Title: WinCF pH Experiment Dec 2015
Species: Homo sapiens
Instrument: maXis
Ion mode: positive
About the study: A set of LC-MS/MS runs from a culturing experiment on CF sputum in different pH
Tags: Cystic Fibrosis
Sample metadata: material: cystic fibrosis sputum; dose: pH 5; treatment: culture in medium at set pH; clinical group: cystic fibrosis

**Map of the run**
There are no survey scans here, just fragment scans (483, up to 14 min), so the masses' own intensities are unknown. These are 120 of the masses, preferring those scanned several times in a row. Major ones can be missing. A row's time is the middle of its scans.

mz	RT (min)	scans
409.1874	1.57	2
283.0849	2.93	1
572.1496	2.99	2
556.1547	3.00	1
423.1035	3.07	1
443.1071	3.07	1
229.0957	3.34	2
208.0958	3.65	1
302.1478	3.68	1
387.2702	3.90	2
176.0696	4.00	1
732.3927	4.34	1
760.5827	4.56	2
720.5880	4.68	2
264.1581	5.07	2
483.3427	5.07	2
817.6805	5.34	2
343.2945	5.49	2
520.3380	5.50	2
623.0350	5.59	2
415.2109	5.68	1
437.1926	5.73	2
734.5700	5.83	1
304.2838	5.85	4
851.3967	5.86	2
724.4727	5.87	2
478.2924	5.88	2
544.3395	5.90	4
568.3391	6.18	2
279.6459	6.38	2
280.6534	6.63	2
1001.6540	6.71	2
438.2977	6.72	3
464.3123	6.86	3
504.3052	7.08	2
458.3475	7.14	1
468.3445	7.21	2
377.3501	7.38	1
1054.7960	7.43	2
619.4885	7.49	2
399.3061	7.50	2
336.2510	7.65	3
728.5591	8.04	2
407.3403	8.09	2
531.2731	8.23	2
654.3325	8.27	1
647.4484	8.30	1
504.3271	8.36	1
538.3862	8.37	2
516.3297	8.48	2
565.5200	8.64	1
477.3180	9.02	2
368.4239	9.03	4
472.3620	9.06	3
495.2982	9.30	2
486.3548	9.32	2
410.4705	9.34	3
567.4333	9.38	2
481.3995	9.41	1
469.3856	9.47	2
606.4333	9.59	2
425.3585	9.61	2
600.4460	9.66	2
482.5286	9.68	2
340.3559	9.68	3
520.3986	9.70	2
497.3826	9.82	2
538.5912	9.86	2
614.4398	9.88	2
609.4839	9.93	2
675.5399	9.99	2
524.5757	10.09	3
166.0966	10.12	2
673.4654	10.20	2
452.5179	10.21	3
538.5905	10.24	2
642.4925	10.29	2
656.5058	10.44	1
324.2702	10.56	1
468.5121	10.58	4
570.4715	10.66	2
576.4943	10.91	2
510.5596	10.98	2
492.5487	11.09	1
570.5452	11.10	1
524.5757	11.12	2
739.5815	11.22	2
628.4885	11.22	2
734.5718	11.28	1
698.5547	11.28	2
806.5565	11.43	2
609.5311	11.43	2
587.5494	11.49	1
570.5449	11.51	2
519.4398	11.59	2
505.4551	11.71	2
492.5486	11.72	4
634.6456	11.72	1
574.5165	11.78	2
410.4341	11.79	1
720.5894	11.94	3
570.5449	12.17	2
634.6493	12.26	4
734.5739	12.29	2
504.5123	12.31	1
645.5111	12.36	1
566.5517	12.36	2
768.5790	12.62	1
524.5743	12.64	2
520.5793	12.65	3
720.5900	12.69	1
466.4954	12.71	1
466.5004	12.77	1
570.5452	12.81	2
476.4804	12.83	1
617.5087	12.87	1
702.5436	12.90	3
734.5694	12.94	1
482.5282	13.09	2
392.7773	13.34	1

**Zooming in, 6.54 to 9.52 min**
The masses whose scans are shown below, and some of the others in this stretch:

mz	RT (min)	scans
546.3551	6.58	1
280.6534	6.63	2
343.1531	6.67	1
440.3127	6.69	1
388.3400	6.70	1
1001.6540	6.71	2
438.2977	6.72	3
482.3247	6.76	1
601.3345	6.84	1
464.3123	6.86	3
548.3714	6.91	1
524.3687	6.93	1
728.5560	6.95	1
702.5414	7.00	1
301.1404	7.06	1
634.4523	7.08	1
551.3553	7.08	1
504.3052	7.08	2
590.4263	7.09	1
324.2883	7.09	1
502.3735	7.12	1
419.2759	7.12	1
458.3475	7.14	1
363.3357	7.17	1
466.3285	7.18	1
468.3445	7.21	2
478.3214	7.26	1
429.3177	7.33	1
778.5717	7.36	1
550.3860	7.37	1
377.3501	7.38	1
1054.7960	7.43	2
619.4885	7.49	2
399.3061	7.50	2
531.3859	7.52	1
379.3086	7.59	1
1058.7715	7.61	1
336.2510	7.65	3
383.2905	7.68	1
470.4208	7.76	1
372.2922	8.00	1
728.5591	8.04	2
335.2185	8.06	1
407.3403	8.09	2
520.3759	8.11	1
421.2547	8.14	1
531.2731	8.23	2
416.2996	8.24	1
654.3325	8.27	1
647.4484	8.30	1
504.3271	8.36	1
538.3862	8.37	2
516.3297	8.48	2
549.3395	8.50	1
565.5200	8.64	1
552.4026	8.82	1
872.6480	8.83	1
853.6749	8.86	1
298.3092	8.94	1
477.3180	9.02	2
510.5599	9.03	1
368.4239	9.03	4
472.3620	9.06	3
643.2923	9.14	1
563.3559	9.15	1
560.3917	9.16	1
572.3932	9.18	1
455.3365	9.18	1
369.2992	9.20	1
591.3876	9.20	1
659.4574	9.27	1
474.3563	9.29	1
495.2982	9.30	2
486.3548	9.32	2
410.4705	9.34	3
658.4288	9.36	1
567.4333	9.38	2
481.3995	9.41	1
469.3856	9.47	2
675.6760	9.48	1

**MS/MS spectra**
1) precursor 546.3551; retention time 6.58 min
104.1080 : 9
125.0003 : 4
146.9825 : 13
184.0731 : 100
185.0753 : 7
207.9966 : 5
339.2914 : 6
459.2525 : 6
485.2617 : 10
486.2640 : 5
A weak lead: LPC 20:3, C28H52NO7P, [M+H]+. Estimated probability 0.69.
Peak formulas, by exact mass: 125.0003 C2H6O4P+; 146.9825 C4H4O4P+; 184.0731 C5H15NO4P+

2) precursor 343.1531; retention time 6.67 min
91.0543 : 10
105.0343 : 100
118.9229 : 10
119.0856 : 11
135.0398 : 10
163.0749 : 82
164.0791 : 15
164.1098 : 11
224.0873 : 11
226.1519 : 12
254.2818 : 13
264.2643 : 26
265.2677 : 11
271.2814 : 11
Tentative composition C20H23O5+.

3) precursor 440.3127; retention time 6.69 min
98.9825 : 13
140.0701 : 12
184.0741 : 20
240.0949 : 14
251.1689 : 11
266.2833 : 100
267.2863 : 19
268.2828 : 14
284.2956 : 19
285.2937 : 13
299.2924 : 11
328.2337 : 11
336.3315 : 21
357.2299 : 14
Tentative composition C28H42NO3+.

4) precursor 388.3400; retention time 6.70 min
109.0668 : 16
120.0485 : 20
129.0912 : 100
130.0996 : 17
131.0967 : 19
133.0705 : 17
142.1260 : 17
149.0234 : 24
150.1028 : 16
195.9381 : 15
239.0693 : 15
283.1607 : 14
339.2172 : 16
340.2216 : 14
Tentative composition C22H46NO4+. Much of the strong signal is not assigned to this ion.

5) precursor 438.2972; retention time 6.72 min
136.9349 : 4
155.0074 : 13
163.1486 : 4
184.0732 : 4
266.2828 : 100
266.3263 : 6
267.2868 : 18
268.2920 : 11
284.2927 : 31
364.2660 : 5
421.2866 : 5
Ion C21H45NO6P+, likely [M+H]+ of C21H44NO6P; structure open. Estimated probability 0.90. Class: Glycerophospholipids.
Peak formulas, by exact mass: 163.1486 C12H19+; 184.0732 C5H15NO4P+; 266.2828 C18H36N+ loss of C3H9O6P; 284.2927 C18H38NO+ loss of C3H7O5P

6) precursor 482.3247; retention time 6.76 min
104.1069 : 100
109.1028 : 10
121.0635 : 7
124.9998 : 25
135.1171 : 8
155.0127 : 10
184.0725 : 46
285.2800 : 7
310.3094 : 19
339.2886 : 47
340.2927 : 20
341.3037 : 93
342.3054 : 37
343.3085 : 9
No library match. Formula: undetermined. Low-mass fragments fit 135.1171 C10H15+, 104.1069 C5H14NO+.

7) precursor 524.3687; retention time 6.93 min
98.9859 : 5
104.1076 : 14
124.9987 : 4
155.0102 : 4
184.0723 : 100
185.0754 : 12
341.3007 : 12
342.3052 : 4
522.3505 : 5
lysophosphatidylcholine; LPC 18:0; C26H54NO7P; [M+H]+.
Peak formulas, by exact mass: 104.1076 C5H14NO+; 124.9987 C2H6O4P+; 155.0102 C3H8O5P+; 184.0723 C5H15NO4P+

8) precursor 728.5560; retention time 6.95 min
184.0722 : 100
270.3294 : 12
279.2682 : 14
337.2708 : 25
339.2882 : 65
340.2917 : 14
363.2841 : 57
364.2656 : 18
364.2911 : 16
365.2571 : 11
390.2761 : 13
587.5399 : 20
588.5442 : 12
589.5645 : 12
Tentative composition C41H79NO7P+. Estimated probability 0.75. Class: Glycerophospholipids.
Peak formulas, by exact mass: 184.0722 C5H15NO4P+; 279.2682 C19H35O+; 337.2708 C21H37O3+; 339.2882 C21H39O3+; 587.5399 C39H71O3+ loss of C2H8NO4P; 588.5442 C35H75NO3P+ loss of C6H4O4

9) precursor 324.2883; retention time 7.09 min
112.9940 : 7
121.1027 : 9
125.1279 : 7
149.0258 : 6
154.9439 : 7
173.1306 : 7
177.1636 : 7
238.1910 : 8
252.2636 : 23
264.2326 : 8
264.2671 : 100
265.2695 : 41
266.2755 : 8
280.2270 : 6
The ion is C20H38NO2+. Estimated probability 0.97. Class: Sphingolipids.
Peak formulas, by exact mass: 173.1306 C13H17+; 177.1636 C13H21+ loss of C7H17NO2; 264.2326 C17H30NO+ loss of C3H8O; 264.2671 C18H34N+ loss of C2H4O2; 280.2270 C17H30NO2+ loss of C3H8

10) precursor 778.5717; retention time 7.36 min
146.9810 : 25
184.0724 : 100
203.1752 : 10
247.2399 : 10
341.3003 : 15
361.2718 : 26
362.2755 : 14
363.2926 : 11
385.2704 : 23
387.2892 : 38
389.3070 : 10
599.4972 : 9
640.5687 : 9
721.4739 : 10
Tentative composition C45H81NO7P+.
Peak formulas, by exact mass: 184.0724 C5H15NO4P+; 247.2399 C18H31+; 361.2718 C23H37O3+; 363.2926 C26H37N+•; 387.2892 C25H39O3+

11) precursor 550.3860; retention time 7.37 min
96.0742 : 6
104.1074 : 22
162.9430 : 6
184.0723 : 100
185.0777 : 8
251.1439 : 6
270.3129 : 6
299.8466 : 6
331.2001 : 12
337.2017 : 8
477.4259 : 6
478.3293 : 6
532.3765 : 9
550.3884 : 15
[M+H]+ of LPC 20:1, C28H56NO7P (rule-based lipid annotation). Double-bond position and branching are not determined.
Peak formulas, by exact mass: 104.1074 C5H14NO+; 162.9430 C3O6P+; 184.0723 C5H15NO4P+; 251.1439 C18H19O+; 270.3129 C18H40N+; 331.2001 C17H32O4P+; 478.3293 C24H49NO6P+ loss of C4H8O; 532.3765 C28H55NO6P+ loss of H2O; 550.3884 C28H57NO7P+ precursor

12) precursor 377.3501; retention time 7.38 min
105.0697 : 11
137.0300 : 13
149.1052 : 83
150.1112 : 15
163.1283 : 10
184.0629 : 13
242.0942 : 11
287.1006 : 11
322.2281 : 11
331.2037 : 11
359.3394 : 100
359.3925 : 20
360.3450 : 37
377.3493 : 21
Tentative composition C24H45N2O+. Much of the strong signal is not assigned to this ion.

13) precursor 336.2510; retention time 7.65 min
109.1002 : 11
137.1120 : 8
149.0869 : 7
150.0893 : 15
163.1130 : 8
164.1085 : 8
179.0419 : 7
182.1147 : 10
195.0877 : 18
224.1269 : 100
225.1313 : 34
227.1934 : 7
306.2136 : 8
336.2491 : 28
The ion is C20H34NO3+. Estimated probability 1.00.
Peak formulas, by exact mass: 109.1002 C8H13+; 195.0877 C10H13NO3+•; 224.1269 C12H18NO3+ loss of C8H16; 336.2491 C20H34NO3+ precursor

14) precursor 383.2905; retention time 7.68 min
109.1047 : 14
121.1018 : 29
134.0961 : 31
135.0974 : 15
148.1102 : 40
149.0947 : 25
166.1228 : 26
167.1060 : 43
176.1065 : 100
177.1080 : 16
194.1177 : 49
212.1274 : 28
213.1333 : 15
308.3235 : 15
Tentative composition C21H39N2O4+. This scan alone may not settle the call. Estimated probability 0.73.
Peak formulas, by exact mass: 121.1018 C9H13+; 134.0961 C9H12N+; 149.0947 C10H13O+; 166.1228 C10H16NO+; 167.1060 C10H15O2+; 176.1065 C11H14NO+; 194.1177 C11H16NO2+ loss of C10H23NO2; 212.1274 C11H18NO3+ loss of C10H21NO

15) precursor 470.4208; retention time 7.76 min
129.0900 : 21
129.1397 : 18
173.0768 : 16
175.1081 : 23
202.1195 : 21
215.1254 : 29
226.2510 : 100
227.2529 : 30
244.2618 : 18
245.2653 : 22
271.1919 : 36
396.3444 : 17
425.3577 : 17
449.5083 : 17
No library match. Formula: undetermined.

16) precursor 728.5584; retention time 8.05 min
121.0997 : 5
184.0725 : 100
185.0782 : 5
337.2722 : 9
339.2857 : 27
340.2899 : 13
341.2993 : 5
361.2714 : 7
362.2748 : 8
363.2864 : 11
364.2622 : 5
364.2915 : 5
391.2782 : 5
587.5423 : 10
The ion is C41H79NO7P+. Estimated probability 0.92. Class: Glycerophospholipids. This scan alone may not settle the call.
Peak formulas, by exact mass: 121.0997 C9H13+; 184.0725 C5H15NO4P+; 337.2722 C21H37O3+; 339.2857 C21H39O3+; 361.2714 C23H37O3+; 363.2864 C23H39O3+

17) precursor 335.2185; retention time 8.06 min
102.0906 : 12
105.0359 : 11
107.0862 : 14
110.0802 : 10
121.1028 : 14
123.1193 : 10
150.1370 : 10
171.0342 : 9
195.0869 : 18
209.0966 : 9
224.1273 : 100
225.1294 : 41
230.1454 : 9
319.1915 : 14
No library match. Formula: undetermined. Low-mass fragments fit 107.0862 C8H11+.

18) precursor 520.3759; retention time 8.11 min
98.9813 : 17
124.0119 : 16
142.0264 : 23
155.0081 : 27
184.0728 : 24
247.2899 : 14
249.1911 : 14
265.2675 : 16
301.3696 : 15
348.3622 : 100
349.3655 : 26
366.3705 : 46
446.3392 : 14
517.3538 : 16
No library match. Formula: undetermined.

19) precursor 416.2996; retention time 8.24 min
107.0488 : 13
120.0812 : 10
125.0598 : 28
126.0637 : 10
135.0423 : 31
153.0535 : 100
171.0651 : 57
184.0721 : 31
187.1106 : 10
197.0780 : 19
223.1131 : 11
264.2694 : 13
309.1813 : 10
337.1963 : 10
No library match. Formula: undetermined. Low-mass fragments fit 125.0598 C7H9O2+, 120.0812 C8H10N+.

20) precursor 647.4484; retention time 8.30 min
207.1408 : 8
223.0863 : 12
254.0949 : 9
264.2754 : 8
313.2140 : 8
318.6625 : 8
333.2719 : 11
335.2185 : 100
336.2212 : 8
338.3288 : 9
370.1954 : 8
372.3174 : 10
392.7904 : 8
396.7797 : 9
Tentative composition C36H64NaO8+. This spectrum alone may not be enough to confirm it. Estimated probability 0.64.

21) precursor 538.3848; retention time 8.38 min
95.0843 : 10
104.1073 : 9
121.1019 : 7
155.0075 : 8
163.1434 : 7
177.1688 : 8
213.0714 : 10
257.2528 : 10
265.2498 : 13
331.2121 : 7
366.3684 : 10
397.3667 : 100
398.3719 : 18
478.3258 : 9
lysophosphatidylethanolamine; LPE 22:0; C27H56NO7P; [M+H]+.
Peak formulas, by exact mass: 95.0843 C7H11+; 121.1019 C9H13+; 265.2498 C18H33O+; 397.3667 C25H49O3+ loss of C2H8NO4P; 478.3258 C24H49NO6P+ loss of C3H8O

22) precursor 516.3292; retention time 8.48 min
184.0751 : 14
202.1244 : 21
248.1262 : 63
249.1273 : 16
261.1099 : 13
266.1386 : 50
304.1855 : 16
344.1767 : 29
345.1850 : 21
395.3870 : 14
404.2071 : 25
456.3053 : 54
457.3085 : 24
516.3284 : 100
Tentative composition C30H46NO6+.

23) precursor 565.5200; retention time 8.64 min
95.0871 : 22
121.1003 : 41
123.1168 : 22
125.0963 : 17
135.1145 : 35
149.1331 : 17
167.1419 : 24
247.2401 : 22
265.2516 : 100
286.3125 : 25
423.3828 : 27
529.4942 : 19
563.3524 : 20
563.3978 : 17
Tentative composition C36H69O4+. This scan alone may not settle the call.

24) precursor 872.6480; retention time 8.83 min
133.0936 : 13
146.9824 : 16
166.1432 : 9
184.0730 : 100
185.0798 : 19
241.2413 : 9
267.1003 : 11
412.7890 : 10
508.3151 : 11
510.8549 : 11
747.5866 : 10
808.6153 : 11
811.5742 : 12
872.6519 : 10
Tentative composition C52H91NO7P+. Estimated probability 0.60. Class: Glycerophospholipids.
Peak formulas, by exact mass: 184.0730 C5H15NO4P+; 185.0798 C9H13O4+; 267.1003 C17H15O3+; 508.3151 C28H47NO5P+; 808.6153 C47H87NO7P+ loss of C5H4; 872.6519 C52H91NO7P+ precursor

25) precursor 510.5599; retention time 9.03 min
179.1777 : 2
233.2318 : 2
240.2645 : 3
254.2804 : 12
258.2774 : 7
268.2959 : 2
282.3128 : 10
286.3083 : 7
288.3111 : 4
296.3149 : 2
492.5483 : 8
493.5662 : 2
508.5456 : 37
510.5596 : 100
Tentative composition C34H72NO+.

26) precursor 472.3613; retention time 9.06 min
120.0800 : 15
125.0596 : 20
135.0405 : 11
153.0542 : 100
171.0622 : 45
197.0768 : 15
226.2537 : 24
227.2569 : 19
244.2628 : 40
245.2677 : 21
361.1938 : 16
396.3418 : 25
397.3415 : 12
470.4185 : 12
Tentative composition C26H50NO6+. Estimated probability 0.63.
Peak formulas, by exact mass: 125.0596 C7H9O2+; 153.0542 C8H9O3+; 226.2537 C15H32N+; 244.2628 C15H34NO+

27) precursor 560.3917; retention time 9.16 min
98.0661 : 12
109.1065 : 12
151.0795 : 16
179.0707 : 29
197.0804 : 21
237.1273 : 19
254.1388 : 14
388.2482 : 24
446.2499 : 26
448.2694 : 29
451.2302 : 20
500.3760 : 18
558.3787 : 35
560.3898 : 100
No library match. Formula candidates: C33H54NO6+, score 0.42.

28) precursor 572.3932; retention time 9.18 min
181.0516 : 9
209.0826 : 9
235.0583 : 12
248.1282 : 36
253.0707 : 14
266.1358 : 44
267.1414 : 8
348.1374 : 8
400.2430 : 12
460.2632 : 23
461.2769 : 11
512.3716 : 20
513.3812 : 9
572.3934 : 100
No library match. Formula: undetermined. Mass differences fit C2H4O2 to 512.3716.

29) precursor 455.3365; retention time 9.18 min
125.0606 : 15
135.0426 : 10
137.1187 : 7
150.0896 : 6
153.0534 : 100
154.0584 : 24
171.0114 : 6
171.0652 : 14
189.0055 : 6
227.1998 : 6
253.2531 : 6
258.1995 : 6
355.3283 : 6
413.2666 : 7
Tentatively CN(C)CCNC(=O)C(C)(C)NC(=O)c1cc2c(n(CC3CCCCC3)c1=O)CCCCCC2 or a related isomer (C27H44N4O3, [M+H-H2O]+). Estimated probability 0.58.
Possible structures for C27H44N4O3 [M+H-H2O]+ (probability): CN(C)CCNC(=O)C(C)(C)NC(=O)c1cc2c(n(CC3CCCCC3)c1=O)CCCCCC2 (0.43); not listed (0.57)
Peak formulas, by exact mass: 153.0534 C6H7N3O2+•; 171.0652 C9H7N4+; 227.1998 C14H27O2+; 253.2531 C17H33O+

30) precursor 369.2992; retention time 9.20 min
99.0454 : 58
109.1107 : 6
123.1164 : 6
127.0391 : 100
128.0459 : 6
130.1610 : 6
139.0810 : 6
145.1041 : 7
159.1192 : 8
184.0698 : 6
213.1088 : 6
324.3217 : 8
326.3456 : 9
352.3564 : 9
The ion is C22H41O4+. Estimated probability 0.93. Class: Fatty Acyls.
Peak formulas, by exact mass: 123.1164 C9H15+; 127.0391 C6H7O3+

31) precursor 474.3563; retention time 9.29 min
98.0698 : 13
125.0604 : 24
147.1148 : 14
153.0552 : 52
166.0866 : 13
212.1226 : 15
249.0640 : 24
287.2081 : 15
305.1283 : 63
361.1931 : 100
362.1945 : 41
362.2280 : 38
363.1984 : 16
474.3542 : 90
Tentative composition C29H48NO4+. Much of the strong signal is not assigned to this ion.

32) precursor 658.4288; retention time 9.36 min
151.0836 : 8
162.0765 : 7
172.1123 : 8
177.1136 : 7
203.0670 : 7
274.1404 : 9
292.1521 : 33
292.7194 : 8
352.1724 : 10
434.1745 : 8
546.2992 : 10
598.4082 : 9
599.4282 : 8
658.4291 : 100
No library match. Formula: undetermined. Mass differences fit C2H4O2 to 598.4082. Low-mass fragments fit 172.1123 C12H14N+.

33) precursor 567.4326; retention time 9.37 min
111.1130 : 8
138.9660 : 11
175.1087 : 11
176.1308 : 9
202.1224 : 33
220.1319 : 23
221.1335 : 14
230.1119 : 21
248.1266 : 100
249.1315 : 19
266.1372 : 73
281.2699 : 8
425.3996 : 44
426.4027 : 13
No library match. Formula: undetermined.

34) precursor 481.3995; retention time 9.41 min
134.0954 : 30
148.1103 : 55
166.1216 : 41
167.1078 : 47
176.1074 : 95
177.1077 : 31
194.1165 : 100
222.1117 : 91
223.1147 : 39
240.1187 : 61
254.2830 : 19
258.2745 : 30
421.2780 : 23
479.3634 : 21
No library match. Formula: undetermined. Low-mass fragments fit 134.0954 C9H12N+.

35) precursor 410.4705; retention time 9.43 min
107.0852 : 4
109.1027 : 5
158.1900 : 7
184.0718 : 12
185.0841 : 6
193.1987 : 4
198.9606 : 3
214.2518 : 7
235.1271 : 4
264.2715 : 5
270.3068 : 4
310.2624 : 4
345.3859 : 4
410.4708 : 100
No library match. Formula: undetermined. Low-mass fragments fit 158.1900 C10H24N+, 107.0852 C8H11+.

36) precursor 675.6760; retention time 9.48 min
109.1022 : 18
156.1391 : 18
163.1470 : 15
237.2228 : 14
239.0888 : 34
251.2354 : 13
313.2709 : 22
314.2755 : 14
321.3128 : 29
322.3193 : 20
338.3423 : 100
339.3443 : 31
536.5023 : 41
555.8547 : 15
Tentative composition C44H87N2O2+. This scan alone may not settle the call.

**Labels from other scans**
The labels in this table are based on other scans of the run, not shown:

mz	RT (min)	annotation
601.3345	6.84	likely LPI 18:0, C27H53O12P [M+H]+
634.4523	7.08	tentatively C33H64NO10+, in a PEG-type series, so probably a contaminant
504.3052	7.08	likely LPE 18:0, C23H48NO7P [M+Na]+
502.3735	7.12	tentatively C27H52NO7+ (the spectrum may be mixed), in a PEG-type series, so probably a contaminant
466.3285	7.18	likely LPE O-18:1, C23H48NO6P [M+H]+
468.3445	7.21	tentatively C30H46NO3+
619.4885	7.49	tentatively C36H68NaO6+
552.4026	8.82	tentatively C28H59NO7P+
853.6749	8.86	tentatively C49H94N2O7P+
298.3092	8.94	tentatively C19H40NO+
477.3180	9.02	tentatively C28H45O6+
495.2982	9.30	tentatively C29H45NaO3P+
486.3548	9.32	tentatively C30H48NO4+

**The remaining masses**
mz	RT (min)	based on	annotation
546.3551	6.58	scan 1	tentatively LPC 20:3, C28H52NO7P [M+H]+
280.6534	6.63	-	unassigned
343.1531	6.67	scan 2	tentatively C20H23O5+
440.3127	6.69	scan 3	tentatively C28H42NO3+
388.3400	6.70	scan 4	tentatively C22H46NO4+ (the spectrum may be mixed)
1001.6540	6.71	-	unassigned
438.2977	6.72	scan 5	probably C21H44NO6P [M+H]+
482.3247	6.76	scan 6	unassigned
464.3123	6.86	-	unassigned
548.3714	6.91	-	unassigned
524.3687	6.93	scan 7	LPC 18:0, C26H54NO7P [M+H]+
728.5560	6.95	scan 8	tentatively C41H79NO7P+
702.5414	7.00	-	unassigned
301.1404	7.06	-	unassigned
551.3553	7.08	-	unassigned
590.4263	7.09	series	probably a PEG-type polymer or detergent, in a series 44.026 Da apart in neutral mass
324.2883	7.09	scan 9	C20H38NO2+
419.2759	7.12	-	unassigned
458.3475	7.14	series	probably a PEG-type polymer or detergent, in a series 44.026 Da apart in neutral mass
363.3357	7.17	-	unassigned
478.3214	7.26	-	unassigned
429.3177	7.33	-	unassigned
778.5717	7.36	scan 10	tentatively C45H81NO7P+
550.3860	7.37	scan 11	LPC 20:1, C28H56NO7P [M+H]+
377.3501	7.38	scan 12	tentatively C24H45N2O+ (the spectrum may be mixed)
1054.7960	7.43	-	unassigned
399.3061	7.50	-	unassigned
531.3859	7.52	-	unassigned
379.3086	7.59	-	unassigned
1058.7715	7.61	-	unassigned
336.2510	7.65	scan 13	C20H34NO3+
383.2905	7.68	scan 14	tentatively C21H39N2O4+
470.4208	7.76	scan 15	unassigned
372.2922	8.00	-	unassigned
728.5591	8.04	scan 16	probably C41H79NO7P+
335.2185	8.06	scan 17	unassigned
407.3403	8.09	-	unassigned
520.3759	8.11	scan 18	unassigned
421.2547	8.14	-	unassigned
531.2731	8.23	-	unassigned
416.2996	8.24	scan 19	unassigned
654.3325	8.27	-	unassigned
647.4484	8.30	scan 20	tentatively C36H64NaO8+
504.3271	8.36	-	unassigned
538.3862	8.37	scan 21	LPE 22:0, C27H56NO7P [M+H]+
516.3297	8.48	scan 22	tentatively C30H46NO6+
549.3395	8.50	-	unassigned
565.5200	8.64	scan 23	tentatively C36H69O4+
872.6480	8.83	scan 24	tentatively C52H91NO7P+
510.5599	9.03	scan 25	tentatively C34H72NO+
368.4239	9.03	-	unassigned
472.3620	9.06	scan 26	tentatively C26H50NO6+
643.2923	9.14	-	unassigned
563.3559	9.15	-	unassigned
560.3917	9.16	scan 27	unassigned
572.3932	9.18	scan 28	unassigned
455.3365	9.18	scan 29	tentatively CN(C)CCNC(=O)C(C)(C)NC(=O)c1cc2c(n(CC3CCCCC3)c1=O)CCCCCC2 or an isomer, C27H44N4O3 [M+H-H2O]+
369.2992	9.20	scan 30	C22H41O4+
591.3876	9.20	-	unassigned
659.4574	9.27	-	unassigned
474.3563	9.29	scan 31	tentatively C29H48NO4+ (the spectrum may be mixed)
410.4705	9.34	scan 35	unassigned
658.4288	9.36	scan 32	unassigned
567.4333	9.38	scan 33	unassigned
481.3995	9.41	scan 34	unassigned
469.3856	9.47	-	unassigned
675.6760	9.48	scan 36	tentatively C44H87N2O2+